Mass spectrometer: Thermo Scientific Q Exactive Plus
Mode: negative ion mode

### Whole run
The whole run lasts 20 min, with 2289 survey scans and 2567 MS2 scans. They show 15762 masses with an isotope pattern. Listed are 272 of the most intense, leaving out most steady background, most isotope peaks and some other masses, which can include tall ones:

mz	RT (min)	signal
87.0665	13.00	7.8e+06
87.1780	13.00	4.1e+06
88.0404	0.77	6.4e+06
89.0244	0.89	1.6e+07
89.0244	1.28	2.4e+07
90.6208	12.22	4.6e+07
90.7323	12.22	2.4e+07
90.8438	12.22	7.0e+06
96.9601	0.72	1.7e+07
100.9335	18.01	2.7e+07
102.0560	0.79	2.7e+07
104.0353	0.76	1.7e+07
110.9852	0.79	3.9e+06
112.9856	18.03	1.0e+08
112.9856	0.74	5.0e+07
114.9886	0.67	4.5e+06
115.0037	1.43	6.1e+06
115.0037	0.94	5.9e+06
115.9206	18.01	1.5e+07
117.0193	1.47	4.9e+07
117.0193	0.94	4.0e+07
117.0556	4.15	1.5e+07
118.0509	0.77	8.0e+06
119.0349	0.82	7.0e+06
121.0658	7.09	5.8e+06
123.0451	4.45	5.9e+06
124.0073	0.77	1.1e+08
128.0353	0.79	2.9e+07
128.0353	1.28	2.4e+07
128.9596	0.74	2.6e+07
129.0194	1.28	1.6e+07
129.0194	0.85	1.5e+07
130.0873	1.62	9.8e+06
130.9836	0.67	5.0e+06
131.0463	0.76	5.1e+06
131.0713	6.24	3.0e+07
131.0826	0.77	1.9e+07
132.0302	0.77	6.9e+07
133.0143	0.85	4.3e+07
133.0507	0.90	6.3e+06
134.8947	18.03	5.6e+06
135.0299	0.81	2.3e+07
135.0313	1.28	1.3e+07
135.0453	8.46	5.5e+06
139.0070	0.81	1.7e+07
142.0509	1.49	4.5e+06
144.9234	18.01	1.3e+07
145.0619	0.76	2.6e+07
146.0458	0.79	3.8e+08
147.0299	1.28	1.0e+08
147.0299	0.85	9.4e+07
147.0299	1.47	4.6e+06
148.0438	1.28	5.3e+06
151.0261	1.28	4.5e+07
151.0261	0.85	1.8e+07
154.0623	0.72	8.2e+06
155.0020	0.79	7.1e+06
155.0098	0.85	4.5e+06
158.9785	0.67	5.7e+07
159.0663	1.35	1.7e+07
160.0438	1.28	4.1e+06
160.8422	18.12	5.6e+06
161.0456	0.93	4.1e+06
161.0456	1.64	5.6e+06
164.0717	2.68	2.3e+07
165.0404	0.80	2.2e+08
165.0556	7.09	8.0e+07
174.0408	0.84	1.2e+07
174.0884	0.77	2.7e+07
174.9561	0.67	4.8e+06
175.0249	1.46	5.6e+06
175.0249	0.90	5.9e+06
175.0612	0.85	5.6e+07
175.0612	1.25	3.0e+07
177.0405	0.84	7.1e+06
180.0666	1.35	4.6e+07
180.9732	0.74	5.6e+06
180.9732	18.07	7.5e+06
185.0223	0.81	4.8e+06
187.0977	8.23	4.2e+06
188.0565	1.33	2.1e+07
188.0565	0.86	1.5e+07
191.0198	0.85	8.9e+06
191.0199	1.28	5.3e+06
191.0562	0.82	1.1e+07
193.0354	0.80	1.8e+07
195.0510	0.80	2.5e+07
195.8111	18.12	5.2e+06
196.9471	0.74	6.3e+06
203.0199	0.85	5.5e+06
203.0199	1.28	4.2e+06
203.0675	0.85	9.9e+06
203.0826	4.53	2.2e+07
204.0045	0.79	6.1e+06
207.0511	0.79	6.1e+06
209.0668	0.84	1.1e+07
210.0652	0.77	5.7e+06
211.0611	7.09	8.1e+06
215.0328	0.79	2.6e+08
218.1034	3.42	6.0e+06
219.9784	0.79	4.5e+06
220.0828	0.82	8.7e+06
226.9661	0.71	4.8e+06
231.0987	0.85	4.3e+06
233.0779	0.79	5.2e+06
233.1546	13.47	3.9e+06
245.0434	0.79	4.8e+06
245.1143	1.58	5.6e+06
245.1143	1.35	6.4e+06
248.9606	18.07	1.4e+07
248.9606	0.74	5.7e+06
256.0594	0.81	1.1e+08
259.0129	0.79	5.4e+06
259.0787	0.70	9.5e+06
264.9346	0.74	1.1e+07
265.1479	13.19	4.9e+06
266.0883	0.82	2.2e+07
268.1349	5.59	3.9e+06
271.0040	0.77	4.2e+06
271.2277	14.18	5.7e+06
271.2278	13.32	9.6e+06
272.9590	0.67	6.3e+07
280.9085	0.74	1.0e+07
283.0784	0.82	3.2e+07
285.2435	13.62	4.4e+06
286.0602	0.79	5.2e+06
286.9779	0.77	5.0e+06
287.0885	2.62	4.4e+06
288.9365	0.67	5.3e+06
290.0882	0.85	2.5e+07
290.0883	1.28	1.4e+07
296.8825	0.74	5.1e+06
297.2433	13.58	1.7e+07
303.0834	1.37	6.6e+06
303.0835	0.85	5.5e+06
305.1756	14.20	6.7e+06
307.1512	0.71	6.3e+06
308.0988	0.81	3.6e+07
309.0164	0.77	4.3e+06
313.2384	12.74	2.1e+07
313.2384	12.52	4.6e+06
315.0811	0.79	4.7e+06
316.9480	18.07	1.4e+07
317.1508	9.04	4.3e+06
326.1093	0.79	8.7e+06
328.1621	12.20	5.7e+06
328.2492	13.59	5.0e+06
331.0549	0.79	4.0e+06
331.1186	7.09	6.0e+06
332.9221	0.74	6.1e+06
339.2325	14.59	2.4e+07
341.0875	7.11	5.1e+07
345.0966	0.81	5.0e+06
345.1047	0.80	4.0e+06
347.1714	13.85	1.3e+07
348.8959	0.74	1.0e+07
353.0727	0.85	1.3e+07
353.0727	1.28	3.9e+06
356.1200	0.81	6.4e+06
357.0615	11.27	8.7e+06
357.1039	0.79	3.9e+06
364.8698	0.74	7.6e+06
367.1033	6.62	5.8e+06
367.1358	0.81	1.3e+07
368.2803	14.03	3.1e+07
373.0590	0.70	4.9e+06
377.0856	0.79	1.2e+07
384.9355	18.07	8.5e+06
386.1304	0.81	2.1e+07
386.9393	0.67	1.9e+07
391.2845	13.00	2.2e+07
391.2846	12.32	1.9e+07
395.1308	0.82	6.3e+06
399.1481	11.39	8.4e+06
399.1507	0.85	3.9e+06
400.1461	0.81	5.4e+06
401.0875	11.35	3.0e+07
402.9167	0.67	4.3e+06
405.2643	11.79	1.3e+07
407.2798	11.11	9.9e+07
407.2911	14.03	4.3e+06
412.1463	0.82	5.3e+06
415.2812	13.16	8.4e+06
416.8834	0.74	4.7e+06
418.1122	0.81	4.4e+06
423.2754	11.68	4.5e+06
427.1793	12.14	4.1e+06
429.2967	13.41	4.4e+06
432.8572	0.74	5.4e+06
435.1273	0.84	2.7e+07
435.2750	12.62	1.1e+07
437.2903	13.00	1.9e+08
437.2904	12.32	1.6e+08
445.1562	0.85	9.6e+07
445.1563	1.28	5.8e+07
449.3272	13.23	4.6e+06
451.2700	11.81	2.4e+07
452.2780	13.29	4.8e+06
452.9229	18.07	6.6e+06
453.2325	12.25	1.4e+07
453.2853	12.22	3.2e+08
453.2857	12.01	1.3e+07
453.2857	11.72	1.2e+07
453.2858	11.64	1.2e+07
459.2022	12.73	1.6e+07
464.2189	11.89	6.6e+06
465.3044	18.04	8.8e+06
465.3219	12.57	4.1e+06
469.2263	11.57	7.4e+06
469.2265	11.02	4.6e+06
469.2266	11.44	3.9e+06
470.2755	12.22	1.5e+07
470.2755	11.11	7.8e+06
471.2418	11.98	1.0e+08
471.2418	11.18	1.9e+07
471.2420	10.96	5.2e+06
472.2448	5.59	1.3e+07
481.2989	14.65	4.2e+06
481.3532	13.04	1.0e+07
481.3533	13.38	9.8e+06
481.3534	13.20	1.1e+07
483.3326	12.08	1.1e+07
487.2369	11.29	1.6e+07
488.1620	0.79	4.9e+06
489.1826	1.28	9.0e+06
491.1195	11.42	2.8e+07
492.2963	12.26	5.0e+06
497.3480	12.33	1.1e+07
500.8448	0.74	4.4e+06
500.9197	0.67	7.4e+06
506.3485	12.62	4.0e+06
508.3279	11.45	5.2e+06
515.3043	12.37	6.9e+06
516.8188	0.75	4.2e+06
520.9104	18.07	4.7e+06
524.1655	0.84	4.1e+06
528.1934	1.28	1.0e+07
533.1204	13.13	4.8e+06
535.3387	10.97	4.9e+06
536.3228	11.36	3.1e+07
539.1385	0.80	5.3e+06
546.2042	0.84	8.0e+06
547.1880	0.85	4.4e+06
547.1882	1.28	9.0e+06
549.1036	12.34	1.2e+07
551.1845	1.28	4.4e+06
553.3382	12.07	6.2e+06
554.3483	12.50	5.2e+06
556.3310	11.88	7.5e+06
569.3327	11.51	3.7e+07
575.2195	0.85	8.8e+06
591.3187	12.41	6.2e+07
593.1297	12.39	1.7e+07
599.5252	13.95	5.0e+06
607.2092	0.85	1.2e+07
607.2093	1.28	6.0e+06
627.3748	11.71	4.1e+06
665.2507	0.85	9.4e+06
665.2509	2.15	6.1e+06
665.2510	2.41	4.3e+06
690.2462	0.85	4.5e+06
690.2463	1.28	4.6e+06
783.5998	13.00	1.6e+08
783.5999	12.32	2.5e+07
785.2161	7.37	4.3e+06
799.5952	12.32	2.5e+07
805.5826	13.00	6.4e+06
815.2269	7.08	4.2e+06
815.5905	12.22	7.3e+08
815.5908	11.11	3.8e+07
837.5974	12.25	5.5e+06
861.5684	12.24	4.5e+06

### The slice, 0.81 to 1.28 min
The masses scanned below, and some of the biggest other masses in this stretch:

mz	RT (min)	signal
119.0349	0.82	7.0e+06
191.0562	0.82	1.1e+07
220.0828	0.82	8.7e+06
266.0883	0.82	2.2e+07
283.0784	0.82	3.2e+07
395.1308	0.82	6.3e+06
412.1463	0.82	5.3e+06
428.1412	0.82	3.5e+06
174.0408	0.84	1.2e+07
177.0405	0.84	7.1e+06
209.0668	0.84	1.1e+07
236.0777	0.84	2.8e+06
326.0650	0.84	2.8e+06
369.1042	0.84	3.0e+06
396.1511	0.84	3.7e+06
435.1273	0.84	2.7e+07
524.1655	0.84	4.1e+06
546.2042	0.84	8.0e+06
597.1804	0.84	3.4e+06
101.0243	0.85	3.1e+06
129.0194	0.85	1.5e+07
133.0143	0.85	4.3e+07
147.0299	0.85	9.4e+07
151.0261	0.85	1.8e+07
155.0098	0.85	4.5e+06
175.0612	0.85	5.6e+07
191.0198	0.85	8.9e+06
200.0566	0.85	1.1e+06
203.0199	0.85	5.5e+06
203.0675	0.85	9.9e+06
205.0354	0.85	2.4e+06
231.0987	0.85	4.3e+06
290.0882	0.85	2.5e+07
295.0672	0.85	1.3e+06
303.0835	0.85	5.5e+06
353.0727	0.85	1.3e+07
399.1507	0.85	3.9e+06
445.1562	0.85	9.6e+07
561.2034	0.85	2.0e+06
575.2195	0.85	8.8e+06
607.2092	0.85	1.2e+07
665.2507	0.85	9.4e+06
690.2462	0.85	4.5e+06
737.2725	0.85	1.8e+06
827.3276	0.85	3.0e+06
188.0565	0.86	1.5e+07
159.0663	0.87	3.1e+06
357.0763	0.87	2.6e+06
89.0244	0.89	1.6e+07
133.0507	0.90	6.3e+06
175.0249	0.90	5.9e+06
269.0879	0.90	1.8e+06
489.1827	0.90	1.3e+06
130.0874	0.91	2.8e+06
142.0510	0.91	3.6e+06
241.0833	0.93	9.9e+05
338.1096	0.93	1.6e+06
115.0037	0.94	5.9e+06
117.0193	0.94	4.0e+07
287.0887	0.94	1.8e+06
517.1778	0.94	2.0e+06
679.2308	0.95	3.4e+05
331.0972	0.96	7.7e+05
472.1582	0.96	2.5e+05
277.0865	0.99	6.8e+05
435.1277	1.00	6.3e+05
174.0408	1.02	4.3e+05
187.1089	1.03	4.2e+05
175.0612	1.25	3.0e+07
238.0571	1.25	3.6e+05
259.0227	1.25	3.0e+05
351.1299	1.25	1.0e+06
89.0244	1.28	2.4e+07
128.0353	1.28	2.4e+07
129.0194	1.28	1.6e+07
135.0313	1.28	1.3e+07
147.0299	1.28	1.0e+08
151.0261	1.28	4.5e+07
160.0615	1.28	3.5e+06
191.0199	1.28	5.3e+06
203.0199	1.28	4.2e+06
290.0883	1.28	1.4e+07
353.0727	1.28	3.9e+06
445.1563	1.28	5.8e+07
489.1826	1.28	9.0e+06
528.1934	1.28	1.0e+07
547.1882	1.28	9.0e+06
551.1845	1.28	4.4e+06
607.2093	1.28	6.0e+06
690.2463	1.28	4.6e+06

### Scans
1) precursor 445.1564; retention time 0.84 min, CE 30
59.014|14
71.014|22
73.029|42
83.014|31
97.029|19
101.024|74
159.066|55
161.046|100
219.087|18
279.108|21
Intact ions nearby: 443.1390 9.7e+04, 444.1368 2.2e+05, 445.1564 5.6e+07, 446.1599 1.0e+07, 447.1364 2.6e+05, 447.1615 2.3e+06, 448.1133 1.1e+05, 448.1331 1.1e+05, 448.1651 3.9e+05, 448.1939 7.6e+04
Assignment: Ion formula C16H29O14-; adduct and structure open. (p = 0.99)

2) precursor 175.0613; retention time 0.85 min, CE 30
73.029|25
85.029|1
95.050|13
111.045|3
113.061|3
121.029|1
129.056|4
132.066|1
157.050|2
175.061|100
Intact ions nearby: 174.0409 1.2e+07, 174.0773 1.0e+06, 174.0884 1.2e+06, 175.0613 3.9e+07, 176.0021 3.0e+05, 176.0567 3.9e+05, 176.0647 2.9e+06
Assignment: Ion formula C7H11O5-; adduct and structure open. (p = 1.00)

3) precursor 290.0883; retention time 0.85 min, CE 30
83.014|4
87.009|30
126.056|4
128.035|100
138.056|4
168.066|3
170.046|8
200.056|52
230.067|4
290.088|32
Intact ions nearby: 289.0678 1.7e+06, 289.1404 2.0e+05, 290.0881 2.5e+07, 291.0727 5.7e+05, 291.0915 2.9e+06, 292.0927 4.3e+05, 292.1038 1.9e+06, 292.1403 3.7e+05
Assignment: Ion C11H16NO8-, likely [M-H]- of C11H17NO8; structure open. (p = 0.96)

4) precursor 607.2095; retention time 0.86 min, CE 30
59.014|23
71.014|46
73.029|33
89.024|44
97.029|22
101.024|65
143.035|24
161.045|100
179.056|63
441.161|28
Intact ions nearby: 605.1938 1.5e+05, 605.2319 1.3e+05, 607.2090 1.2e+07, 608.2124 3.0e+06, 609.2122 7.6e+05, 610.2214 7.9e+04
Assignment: Ion formula C22H39O19-; adduct and structure open. (p = 0.97) Class: Organooxygen compounds.

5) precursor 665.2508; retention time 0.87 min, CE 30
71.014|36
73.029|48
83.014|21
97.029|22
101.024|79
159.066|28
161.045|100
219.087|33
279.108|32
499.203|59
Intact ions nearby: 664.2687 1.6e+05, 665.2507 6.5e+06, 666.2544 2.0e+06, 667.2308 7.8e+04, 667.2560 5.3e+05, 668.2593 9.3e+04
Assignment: Ion C25H45O20-, likely [M+HCOO]- of C24H44O18; structure open. (p = 0.81)

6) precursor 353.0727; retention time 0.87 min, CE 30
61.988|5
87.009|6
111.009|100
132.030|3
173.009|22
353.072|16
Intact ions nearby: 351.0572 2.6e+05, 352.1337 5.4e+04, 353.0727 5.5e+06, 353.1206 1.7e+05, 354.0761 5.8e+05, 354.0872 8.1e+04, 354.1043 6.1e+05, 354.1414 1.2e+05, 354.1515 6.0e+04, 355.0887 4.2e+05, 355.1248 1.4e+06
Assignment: Ion C12H17O12-, likely [M-H]- of C12H18O12; structure open. (p = 0.99)

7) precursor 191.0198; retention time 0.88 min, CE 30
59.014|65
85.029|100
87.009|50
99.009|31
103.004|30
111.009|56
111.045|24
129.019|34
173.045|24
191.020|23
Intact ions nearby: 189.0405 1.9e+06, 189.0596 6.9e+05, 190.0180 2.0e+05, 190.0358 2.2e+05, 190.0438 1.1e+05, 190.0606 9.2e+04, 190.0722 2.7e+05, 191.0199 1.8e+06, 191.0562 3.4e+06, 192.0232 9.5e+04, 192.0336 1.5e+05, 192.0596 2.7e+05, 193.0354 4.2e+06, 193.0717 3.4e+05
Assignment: Ion formula C6H7O7-; adduct and structure open. (p = 1.00)

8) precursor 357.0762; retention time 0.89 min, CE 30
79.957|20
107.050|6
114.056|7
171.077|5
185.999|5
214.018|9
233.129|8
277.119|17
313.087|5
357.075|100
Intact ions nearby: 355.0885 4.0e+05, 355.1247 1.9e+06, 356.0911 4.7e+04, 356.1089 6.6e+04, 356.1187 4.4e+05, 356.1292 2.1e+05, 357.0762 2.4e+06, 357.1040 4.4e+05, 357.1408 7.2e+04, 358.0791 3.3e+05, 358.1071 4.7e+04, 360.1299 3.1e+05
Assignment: Ion C14H17N2O7S-, likely [M-H]- of C14H18N2O7S; structure open. (p = 0.98). Class: Carboxylic acids and derivatives.
Structure candidates for C14H18N2O7S [M-H]-, most likely first: NC(Cc1ccc(OS(=O)(=O)O)cc1)C(=O)N1CCCC1C(=O)O (in silico): 0.19 | something else: 0.81

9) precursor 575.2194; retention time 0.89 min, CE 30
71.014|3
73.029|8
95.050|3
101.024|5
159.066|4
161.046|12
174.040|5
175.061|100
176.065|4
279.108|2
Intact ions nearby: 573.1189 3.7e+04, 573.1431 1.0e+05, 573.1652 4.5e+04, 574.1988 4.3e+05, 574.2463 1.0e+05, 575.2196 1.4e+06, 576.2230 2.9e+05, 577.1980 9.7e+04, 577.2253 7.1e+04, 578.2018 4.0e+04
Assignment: Best ion formula, uncertain: C22H39O17-. (p = 0.53)

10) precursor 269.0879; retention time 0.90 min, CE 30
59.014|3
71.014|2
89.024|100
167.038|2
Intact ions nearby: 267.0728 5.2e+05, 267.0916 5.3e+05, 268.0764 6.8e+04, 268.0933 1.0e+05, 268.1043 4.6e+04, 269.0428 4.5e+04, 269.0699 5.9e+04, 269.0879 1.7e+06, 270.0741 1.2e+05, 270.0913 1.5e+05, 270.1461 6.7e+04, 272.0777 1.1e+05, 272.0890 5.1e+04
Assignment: Ion formula C9H17O9-; adduct and structure open. (p = 0.99)

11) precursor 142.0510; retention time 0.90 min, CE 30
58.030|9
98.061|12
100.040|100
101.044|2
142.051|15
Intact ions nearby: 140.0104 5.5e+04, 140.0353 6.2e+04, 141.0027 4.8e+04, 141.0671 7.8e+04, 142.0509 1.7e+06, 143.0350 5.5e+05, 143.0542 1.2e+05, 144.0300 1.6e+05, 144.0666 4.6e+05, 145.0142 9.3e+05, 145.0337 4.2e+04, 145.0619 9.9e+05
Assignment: Ion C6H8NO3-, likely [M-H]- of C6H9NO3; structure open. (p = 0.99). Class: Carboxylic acids and derivatives.
Structure candidates for C6H9NO3 [M-H]-, most likely first: 1-acetylazetidine-2-carboxylic acid, CC(=O)N1CCC1C(=O)O: 0.11 | 1-acetamidocyclopropane-1-carboxylic acid, CC(=O)NC1(C(=O)O)CC1: 0.06 | 2-acetamidobut-2-enoic acid, CC=C(NC(C)=O)C(=O)O: 0.04 | something else: 0.79

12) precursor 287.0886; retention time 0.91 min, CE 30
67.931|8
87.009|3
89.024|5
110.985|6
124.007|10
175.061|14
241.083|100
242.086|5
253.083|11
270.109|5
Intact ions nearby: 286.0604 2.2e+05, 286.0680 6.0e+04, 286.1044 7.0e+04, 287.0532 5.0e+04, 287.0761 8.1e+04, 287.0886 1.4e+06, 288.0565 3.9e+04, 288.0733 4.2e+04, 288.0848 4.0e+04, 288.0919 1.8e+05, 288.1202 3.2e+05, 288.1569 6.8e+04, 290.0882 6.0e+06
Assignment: Ion formula C11H15N2O7-; adduct and structure open. (p = 1.00)

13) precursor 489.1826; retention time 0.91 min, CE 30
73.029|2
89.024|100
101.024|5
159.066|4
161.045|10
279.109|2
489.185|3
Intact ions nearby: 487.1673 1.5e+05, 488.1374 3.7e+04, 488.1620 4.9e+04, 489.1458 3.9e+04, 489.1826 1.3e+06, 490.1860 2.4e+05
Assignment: Best ion formula, uncertain: C18H33O15-. (p = 0.88)

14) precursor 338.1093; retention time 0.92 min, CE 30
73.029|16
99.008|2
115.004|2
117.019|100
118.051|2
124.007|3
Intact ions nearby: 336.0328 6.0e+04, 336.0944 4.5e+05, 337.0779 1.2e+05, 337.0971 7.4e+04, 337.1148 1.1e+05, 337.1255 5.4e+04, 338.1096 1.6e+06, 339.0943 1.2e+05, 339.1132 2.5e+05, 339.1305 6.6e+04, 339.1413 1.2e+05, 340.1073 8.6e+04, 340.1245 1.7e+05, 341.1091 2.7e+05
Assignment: Best ion formula, uncertain: C12H20NO10-. (p = 0.58)

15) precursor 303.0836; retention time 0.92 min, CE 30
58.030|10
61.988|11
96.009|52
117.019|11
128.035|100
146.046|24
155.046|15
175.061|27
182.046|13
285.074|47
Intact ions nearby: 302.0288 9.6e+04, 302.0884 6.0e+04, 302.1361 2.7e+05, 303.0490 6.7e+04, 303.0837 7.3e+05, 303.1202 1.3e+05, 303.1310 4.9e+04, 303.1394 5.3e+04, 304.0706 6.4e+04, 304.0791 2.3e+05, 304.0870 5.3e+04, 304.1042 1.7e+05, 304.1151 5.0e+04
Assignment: Ion formula C11H15N2O8-; adduct and structure open. (p = 0.99)

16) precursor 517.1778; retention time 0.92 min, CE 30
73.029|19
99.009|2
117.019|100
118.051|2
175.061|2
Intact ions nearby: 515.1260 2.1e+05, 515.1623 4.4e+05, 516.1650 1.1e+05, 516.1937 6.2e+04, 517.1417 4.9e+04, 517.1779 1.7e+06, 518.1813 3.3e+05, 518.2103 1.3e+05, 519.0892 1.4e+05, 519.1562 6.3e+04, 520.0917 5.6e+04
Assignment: Best ion formula, uncertain: C19H33O16-. Another ion of the same compound would help confirm this. (p = 0.58)

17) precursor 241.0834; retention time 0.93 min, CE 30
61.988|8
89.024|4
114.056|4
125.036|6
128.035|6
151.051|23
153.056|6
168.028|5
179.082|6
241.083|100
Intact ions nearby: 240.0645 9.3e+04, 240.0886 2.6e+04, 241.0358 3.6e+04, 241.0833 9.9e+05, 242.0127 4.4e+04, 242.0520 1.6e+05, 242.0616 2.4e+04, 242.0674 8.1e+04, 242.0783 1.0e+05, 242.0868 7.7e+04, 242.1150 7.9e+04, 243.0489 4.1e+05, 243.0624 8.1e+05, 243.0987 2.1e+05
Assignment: Comes out with scan 12, whose fragments include this mass, so it may be a piece broken off in the ion source. From this scan alone: Ion formula C10H13N2O5-; adduct and structure open. (p = 0.99) Class: Pyrimidine nucleosides.

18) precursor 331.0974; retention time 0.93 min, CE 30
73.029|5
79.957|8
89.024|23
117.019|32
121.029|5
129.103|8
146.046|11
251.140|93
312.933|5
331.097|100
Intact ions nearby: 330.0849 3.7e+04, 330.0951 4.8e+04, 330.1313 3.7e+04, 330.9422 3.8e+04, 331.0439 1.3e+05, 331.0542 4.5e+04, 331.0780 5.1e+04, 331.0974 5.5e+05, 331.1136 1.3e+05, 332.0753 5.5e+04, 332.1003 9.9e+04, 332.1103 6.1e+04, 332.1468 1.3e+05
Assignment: Losses from the precursor: SO3 to 251.140. Ranked ion formulas (unconfirmed): C13H19N2O6S- 0.41.

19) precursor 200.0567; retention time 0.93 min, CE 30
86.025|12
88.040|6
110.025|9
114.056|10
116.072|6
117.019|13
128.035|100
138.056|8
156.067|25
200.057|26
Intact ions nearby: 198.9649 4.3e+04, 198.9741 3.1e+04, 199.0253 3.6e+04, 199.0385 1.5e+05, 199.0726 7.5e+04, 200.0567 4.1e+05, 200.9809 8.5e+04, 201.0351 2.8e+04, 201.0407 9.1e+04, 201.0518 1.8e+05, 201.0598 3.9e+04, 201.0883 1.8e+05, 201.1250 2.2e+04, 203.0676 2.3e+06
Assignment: Comes out with scan 3, whose fragments include this mass, so it may be a piece formed before the scan. Without that clue: Ion formula C8H10NO5-; adduct and structure open. (p = 1.00) Class: Carboxylic acids and derivatives.

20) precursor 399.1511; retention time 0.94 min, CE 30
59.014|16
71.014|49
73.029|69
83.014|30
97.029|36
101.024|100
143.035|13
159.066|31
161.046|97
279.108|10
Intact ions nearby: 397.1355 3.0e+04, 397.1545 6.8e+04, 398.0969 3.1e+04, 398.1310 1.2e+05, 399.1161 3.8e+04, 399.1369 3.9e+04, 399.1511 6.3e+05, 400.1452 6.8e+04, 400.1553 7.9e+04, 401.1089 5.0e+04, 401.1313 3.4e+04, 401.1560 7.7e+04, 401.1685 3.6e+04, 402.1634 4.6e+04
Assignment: Appears at about the same time as scan 1, and the two masses fit one molecule, C15H28O12, as [M+HCOO]- there and [M-H]- here. The ion is then C15H27O12-.
Structure candidates for C15H28O12 [M-H]-, most likely first: CC(O)COC1C(O)C(CO)OC(OC2C(CO)OC(O)C(O)C2O)C1O: 0.18 | CC(O)COCC1OC(OC2C(CO)OC(O)C(O)C2O)C(O)C(O)C1O (in silico): 0.04 | OCCCOCC1OC(OC2C(CO)OC(O)C(O)C2O)C(O)C(O)C1O: 0.04 | CC(O)COC1C(OC2C(CO)OC(O)C(O)C2O)OC(CO)C(O)C1O: 0.03 | something else: 0.71

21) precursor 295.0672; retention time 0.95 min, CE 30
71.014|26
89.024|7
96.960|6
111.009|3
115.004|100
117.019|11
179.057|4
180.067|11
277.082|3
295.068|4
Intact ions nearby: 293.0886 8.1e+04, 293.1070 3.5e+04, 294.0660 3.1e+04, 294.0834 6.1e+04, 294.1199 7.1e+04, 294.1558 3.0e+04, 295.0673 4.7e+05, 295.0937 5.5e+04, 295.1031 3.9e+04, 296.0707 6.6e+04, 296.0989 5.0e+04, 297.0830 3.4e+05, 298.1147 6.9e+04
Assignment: Ion formula C10H15O10-; adduct and structure open. (p = 1.00)

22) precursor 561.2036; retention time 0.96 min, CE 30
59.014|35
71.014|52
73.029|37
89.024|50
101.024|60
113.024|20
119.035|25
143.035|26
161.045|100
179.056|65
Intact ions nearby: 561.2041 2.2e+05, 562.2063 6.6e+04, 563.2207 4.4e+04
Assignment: Appears at about the same time as scan 4, and together they fit one molecule, C21H38O17, as [M+HCOO]- there and [M-H]- here. So this ion is probably C21H37O17-.

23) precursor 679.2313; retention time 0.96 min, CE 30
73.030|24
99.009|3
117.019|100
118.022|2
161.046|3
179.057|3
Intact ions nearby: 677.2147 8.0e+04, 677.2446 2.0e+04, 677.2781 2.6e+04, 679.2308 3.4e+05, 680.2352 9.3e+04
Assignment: Unknown.

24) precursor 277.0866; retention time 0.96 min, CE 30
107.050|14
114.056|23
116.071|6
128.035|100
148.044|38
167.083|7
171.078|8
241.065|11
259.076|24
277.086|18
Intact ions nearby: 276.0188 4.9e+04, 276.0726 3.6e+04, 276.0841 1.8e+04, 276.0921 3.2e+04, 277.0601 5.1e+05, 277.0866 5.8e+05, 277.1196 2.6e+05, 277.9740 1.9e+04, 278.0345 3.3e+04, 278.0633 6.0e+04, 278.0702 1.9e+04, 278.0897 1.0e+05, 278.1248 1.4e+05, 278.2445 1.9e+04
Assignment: [M-H]- of C10H18N2O5S. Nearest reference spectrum gamma-Glutamylmethionine, S(C)CCC(N=C(O)CCC(N)C(=O)O)C(=O)O; the fit is partial, so an isomer is as likely.

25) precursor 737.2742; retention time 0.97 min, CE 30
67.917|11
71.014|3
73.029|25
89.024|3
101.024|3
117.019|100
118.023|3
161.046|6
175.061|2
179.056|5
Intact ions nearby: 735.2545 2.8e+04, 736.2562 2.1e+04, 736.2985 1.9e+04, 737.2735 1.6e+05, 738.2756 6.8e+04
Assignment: Ranked ion formulas (unconfirmed): C29H45N4O18- 0.12.

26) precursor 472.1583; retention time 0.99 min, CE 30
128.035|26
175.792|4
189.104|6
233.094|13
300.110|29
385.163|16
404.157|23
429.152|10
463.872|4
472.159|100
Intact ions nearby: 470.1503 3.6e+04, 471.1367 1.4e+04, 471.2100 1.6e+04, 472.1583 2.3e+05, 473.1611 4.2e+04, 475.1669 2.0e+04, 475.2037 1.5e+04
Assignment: Ion C20H22N7O7-, likely [M-H]- of C20H23N7O7; structure open. (p = 0.95). Class: Carboxylic acids and derivatives.
Structure candidates for C20H23N7O7 [M-H]-, most likely first: N=c1nc(O)c2c([nH]1)N=CC(CNc1ccc(C(=O)NC(CCC(=O)O)C(=O)O)cc1)N2CO: 0.14 | CN1C(=O)c2nc(N)nc(=O)n2CC1CNc1ccc(C(=O)NC(CCC(=O)O)C(=O)O)cc1: 0.07 | Nc1nc(O)c2c(n1)NC(CNc1ccc(C(=O)NC(CCC(=O)O)C(=O)O)cc1)CN2C=O: 0.04 | something else: 0.75

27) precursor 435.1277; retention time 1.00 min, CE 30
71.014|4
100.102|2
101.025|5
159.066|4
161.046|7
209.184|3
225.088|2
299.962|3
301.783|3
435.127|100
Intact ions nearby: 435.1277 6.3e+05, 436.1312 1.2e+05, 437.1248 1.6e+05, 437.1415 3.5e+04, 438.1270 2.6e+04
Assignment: Ion formula C15H28ClO12-; adduct and structure open. Another ion of the same compound would help confirm this.

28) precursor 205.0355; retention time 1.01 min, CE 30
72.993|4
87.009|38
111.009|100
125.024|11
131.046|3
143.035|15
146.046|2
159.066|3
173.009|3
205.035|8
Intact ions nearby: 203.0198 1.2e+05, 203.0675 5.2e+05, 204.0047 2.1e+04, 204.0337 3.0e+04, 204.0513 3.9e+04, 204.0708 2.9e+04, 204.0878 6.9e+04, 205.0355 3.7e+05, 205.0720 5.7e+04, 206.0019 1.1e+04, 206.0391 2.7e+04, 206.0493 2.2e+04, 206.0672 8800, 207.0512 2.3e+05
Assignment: Ion formula C7H9O7-; adduct and structure open. (p = 1.00) Class: Carboxylic acids and derivatives.

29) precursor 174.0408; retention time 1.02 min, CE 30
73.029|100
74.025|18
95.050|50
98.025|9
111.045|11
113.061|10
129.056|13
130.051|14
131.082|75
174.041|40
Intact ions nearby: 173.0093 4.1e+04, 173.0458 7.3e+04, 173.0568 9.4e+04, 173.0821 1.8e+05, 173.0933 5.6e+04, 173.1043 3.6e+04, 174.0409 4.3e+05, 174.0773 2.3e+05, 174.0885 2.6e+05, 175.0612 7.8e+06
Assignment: Ion formula C6H8NO5-; adduct and structure open. The spectrum may be mixed.

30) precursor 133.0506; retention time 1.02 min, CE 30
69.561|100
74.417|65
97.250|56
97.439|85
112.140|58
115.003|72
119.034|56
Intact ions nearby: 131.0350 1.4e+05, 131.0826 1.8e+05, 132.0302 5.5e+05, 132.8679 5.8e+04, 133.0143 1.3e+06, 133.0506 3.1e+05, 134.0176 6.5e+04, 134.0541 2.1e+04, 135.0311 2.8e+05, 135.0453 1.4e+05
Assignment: Ion formula C5H9O4-; adduct and structure open. Much of the strong signal is not assigned to this ion. The spectrum may be mixed.

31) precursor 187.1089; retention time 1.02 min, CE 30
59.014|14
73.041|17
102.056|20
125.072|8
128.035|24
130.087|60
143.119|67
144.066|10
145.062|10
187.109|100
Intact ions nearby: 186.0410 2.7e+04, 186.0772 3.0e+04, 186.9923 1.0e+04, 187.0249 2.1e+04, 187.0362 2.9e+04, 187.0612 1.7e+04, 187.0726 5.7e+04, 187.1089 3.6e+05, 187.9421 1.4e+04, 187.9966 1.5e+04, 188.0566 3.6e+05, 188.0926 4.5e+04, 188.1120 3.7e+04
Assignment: Ion C8H15N2O3-, likely [M-H]- of C8H16N2O3; structure open. (p = 0.99)

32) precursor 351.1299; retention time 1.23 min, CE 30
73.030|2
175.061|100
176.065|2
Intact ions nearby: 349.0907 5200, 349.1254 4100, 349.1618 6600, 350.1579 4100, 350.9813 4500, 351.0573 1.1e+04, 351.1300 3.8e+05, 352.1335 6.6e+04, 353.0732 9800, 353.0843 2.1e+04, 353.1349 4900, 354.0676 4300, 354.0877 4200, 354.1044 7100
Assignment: Ion formula C14H23O10-; adduct and structure open. (p = 1.00)

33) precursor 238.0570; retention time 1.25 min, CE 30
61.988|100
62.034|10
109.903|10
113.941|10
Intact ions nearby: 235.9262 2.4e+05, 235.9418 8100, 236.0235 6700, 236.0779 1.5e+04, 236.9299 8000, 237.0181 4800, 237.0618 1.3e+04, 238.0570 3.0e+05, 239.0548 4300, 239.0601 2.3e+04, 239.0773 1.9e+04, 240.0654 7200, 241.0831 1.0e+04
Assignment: Ion formula C7H12NO8-; adduct and structure open. (p = 0.92)

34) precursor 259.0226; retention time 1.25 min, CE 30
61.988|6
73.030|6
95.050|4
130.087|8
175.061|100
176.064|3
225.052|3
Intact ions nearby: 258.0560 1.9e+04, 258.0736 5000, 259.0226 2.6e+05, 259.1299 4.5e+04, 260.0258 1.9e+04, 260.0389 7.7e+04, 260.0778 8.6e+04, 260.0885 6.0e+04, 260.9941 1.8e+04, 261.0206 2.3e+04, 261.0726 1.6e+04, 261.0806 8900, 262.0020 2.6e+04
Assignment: Ion C7H12ClO8-, likely [M+Cl]- of C7H12O8; structure open. (p = 0.83) Class: Organooxygen compounds. Another ion of the same compound would help confirm this.

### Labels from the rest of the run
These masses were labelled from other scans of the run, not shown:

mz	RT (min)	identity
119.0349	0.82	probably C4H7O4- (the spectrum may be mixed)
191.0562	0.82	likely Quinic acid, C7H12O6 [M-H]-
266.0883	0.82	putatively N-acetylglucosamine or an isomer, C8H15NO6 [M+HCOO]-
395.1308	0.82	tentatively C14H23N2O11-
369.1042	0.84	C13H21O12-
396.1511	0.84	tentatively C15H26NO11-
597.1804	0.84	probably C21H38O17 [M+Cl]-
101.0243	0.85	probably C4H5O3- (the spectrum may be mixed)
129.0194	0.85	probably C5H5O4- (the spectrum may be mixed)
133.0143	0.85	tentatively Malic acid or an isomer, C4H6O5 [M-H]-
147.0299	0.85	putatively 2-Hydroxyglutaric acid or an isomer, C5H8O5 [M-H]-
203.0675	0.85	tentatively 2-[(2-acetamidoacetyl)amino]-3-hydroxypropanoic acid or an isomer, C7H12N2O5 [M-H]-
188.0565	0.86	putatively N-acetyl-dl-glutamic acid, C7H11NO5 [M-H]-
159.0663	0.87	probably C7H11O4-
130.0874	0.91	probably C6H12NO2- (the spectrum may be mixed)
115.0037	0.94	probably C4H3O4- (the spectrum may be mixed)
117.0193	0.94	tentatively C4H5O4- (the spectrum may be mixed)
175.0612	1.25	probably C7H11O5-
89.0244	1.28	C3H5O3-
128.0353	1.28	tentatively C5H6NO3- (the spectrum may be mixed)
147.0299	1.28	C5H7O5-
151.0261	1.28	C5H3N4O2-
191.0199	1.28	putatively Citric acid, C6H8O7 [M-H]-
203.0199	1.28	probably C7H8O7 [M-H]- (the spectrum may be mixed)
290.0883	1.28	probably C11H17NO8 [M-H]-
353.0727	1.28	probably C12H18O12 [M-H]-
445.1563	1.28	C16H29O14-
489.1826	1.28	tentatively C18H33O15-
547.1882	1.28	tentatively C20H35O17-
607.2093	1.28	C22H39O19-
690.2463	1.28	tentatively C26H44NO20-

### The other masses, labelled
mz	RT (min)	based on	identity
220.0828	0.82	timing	probably [M-H]- of the molecule that gives 266.0883 (putatively N-acetylglucosamine or an isomer)
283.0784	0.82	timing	probably [M+NO3]- of the molecule that gives 266.0883 (putatively N-acetylglucosamine or an isomer)
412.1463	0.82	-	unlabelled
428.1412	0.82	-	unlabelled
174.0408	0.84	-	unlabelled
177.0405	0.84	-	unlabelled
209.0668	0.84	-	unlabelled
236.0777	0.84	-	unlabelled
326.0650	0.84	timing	probably [M+Cl]- of the molecule that gives 290.0882 (C11H17NO8)
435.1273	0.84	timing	probably [M+Cl]- of the molecule that gives 399.1507 (C15H28O12)
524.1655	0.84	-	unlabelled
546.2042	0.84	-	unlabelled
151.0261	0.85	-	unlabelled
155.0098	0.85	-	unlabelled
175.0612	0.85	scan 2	C7H11O5-
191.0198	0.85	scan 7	C6H7O7-
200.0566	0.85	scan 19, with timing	C8H10NO5-, probably an in-source fragment of the molecule that gives 290.0882 (C11H17NO8)
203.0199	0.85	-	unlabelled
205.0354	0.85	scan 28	C7H9O7-
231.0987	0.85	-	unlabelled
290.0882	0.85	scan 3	probably C11H17NO8 [M-H]-
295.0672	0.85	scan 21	C10H15O10-
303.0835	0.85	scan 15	C11H15N2O8-
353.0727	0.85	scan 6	probably C12H18O12 [M-H]-
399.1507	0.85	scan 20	probably C15H28O12 [M-H]-
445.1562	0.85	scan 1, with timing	probably [M+HCOO]- of the molecule that gives 399.1507 (C15H28O12)
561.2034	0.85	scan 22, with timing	probably [M-H]- of the molecule that gives 597.1804 (C21H38O17)
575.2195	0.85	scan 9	tentatively C22H39O17-
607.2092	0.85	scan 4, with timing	probably [M+HCOO]- of the molecule that gives 597.1804 (C21H38O17)
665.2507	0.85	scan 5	probably C24H44O18 [M+HCOO]-
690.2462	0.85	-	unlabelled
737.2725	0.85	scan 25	unlabelled
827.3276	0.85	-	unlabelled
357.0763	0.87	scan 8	probably C14H18N2O7S [M-H]-
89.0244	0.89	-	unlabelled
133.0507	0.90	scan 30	probably C5H9O4- (the spectrum may be mixed)
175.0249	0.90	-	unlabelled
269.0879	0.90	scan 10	C9H17O9-
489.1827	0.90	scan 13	tentatively C18H33O15-
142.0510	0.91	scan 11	probably C6H9NO3 [M-H]-
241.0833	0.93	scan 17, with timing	C10H13N2O5-, probably an in-source fragment of the molecule that gives 287.0887 (C11H15N2O7-)
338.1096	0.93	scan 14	tentatively C12H20NO10-
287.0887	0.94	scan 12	C11H15N2O7-
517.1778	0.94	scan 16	tentatively C19H33O16-
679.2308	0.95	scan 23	unlabelled
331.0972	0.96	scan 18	unlabelled
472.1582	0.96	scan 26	probably C20H23N7O7 [M-H]-
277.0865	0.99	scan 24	tentatively gamma-Glutamylmethionine or an isomer, C10H18N2O5S [M-H]-
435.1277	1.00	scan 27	probably C15H28ClO12-
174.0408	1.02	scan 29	probably C6H8NO5- (the spectrum may be mixed)
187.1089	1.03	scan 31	probably C8H16N2O3 [M-H]-
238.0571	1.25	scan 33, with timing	probably [M+NO3]- of the molecule that gives 175.0612 (C7H12O5)
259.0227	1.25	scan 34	probably C7H12O8 [M+Cl]-
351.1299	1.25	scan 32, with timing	probably [2M-H]- of the molecule that gives 175.0612 (C7H12O5)
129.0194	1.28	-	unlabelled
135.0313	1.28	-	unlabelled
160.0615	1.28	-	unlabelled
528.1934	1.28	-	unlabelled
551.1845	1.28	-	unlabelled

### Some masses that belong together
- At 0.82 min, 3 masses probably come from one molecule, putatively N-acetylglucosamine or an isomer (C8H15NO6): 266.0883 [M+HCOO]-, 220.0828 [M-H]- and 283.0784 [M+NO3]-.
- At 0.84 min, 3 masses probably come from one molecule, C21H38O17: 597.1804 [M+Cl]-, 561.2034 [M-H]- and 607.2092 [M+HCOO]-.
- At 0.85 min, 3 masses probably come from one molecule, C11H17NO8: 290.0882 [M-H]-, 326.0650 [M+Cl]- and 200.0566 fragment.
- At 0.85 min, 3 masses probably come from one molecule, C15H28O12: 399.1507 [M-H]-, 445.1562 [M+HCOO]- and 435.1273 [M+Cl]-.
- At 1.25 min, 3 masses probably come from one molecule, C7H12O5: 175.0612 [M-H]-, 238.0571 [M+NO3]- and 351.1299 [2M-H]-.